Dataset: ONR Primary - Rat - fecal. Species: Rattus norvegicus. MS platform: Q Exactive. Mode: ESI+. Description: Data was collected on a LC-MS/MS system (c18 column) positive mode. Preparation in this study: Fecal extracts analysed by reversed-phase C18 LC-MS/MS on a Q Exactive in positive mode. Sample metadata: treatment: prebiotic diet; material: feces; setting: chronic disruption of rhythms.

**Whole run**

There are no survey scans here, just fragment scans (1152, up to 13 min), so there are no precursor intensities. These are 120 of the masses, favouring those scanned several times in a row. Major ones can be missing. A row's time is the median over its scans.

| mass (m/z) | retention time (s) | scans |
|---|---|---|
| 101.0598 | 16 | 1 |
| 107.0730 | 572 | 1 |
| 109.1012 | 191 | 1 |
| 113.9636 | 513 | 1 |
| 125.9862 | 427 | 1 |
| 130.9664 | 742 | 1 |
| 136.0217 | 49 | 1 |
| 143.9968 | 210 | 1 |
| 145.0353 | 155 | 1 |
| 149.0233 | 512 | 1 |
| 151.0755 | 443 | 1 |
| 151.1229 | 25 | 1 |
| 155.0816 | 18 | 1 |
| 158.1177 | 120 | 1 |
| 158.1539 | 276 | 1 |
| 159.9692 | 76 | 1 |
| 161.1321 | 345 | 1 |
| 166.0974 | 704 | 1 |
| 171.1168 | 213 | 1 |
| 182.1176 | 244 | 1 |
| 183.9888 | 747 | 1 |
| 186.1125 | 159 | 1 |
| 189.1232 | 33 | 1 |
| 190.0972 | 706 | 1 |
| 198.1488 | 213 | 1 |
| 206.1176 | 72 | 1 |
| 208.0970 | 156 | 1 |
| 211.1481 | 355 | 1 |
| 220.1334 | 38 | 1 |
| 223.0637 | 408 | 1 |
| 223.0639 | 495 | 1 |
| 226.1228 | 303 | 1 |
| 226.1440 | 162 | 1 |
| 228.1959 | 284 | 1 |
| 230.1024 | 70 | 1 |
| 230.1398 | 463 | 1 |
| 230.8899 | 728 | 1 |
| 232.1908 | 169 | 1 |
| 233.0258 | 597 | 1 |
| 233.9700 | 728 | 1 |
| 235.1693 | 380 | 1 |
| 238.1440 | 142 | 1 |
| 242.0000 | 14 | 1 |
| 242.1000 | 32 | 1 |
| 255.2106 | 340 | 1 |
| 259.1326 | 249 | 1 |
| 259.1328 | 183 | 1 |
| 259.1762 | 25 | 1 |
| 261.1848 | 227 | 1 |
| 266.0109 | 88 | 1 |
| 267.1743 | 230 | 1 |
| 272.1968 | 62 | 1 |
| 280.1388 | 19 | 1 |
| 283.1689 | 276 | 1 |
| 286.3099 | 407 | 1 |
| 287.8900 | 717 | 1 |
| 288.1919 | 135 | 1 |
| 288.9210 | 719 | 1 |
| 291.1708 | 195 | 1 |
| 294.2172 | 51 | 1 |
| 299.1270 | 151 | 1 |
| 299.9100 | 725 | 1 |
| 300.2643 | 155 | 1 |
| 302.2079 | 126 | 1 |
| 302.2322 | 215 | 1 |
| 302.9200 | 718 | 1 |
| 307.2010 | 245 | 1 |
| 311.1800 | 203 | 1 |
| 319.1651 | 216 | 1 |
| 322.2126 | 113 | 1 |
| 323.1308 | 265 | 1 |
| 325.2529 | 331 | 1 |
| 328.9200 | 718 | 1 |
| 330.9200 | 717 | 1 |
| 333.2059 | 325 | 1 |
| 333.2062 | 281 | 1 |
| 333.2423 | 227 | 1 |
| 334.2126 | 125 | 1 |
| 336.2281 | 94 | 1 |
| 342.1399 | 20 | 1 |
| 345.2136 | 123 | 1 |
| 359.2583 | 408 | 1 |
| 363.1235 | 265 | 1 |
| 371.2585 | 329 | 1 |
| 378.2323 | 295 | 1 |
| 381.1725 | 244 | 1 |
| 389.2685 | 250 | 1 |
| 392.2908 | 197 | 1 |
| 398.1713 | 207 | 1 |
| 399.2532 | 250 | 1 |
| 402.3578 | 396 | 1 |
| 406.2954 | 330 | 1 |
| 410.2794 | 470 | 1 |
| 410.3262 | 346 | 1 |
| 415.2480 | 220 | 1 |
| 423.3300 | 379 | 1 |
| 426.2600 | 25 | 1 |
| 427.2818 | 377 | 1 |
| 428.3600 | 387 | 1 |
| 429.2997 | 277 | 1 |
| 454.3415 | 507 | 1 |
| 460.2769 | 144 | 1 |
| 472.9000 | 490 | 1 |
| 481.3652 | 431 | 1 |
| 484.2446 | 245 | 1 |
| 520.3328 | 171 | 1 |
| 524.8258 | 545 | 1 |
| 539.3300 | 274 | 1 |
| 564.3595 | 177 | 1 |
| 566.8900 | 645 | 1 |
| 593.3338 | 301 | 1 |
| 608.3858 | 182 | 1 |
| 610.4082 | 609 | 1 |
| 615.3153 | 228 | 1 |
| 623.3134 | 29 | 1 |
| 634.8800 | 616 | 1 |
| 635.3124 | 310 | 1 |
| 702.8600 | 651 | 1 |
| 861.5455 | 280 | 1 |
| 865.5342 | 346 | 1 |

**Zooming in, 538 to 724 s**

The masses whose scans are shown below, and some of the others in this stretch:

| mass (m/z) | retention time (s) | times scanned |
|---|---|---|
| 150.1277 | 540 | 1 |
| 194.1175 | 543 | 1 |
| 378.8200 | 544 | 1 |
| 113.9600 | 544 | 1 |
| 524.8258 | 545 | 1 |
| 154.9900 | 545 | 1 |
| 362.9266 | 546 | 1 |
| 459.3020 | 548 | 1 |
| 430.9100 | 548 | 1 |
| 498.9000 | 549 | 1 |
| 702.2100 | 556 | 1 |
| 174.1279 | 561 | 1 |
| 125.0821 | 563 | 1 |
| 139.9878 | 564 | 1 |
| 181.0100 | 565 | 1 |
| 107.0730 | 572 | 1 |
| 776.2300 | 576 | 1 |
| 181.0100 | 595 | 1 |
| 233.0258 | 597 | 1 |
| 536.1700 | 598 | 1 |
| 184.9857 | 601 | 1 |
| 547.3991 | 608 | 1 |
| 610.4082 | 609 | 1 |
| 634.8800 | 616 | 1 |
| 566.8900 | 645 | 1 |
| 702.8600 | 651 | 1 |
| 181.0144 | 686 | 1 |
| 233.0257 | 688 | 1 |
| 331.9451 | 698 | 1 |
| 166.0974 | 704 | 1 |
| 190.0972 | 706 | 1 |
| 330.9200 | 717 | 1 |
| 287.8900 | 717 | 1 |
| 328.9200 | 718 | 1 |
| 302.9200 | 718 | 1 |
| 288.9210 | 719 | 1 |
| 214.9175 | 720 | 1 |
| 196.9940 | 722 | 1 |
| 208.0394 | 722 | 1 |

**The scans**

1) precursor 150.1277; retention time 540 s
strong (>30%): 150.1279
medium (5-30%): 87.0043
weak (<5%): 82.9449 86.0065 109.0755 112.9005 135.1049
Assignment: Best ion formula, uncertain: C10H16N+. This scan alone may not settle the call.

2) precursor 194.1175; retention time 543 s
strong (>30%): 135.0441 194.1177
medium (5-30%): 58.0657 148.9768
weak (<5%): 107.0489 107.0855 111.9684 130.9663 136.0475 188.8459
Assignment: [M]+ of C11H16NO2; a weak lead is (4-carboxyphenyl)methyl-trimethylazanium, C[N+](C)(C)Cc1ccc(C(=O)O)cc1 or something close to it.
Peaks:
  m/z 58.0657 C3H8N+
  m/z 135.0441 C8H7O2+
  m/z 194.1177 precursor
Possible structures for C11H16NO2 [M]+ (probability):
  (4-carboxyphenyl)methyl-trimethylazanium, C[N+](C)(C)Cc1ccc(C(=O)O)cc1 0.34
  (3-carboxyphenyl)methyl-trimethylazanium, C[N+](C)(C)Cc1cccc(C(=O)O)c1 0.06
  not listed 0.60

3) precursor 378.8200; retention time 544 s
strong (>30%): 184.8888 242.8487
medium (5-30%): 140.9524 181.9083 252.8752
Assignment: Reads as inorganic or metal-containing ion. This scan alone may not settle the call.

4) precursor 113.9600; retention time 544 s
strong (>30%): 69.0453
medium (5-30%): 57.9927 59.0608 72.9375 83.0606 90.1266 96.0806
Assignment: Reads as inorganic or metal-containing ion. This scan alone may not settle the call.

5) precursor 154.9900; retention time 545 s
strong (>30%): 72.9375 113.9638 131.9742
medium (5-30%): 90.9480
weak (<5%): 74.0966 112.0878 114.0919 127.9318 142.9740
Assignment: Reads as inorganic or metal-containing ion.

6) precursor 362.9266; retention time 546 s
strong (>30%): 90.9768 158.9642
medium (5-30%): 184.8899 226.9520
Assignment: Reads as salt cluster ion.

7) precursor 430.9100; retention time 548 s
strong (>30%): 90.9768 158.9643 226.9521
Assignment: Reads as salt cluster ion.

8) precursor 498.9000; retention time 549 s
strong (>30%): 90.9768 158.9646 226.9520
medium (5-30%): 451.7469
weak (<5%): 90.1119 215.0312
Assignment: Reads as salt cluster ion.

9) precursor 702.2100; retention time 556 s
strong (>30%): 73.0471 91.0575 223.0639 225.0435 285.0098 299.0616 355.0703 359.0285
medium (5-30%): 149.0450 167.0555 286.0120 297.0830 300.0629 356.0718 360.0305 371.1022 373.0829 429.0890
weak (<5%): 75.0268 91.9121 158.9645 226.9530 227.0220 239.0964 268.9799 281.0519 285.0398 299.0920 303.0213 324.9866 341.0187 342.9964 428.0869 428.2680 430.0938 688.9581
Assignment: Reads as siloxane background ion.

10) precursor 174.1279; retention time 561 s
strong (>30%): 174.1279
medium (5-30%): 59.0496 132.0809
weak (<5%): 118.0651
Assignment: Ion C12H16N+, likely [M+H]+ of C12H15N; structure open.
Peaks:
  m/z 118.0651 C8H8N+
  m/z 132.0809 C9H10N+
  m/z 174.1279 precursor

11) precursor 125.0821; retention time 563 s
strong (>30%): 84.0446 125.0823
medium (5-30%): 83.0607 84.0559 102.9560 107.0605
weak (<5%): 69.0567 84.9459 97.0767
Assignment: Best ion formula, uncertain: C5H9N4+.

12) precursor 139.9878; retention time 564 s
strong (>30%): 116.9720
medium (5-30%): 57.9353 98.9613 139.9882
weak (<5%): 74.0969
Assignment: Reads as inorganic or metal-containing ion.

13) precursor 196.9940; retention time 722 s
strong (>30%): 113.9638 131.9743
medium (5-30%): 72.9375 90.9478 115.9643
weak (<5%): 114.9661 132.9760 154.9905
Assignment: Reads as inorganic or metal-containing ion.

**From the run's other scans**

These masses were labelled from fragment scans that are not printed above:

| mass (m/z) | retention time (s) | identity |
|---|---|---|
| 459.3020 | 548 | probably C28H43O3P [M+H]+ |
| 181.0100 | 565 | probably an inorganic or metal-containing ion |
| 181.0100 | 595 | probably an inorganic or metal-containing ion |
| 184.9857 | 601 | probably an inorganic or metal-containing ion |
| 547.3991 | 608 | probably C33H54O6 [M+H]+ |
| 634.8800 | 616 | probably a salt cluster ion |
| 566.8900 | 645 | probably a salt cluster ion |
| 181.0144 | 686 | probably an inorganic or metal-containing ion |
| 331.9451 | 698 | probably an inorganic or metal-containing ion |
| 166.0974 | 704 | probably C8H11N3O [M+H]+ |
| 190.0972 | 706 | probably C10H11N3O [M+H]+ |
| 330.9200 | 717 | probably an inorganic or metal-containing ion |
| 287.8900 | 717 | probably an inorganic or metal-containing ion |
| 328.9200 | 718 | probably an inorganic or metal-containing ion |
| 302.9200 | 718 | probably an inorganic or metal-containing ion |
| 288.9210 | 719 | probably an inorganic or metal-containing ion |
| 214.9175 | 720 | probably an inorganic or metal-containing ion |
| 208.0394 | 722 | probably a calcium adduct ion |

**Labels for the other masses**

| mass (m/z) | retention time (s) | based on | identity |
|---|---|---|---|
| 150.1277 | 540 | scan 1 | tentatively C10H16N+ |
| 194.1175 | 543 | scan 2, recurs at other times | tentatively (4-carboxyphenyl)methyl-trimethylazanium or an isomer, C11H16NO2 [M]+, usually a lab contaminant (perhaps background, or a peak's tail) |
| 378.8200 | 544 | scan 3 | probably an inorganic or metal-containing ion |
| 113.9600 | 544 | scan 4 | probably an inorganic or metal-containing ion |
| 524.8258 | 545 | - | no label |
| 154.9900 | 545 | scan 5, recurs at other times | probably an inorganic or metal-containing ion (perhaps background, or a peak's tail) |
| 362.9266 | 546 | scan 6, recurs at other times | probably a salt cluster ion (perhaps background, or a peak's tail) |
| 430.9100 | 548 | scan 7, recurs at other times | probably a salt cluster ion (perhaps background, or a peak's tail) |
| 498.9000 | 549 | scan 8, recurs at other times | probably a salt cluster ion (perhaps background, or a peak's tail) |
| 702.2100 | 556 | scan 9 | probably a siloxane background ion |
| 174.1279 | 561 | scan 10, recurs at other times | probably C12H15N [M+H]+ (perhaps background, or a peak's tail) |
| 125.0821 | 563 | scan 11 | tentatively C5H9N4+ |
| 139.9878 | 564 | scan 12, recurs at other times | probably an inorganic or metal-containing ion (perhaps background, or a peak's tail) |
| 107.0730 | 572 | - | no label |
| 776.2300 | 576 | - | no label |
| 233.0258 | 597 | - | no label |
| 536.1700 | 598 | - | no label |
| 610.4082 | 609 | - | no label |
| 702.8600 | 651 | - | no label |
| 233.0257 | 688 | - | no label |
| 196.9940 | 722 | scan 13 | probably an inorganic or metal-containing ion |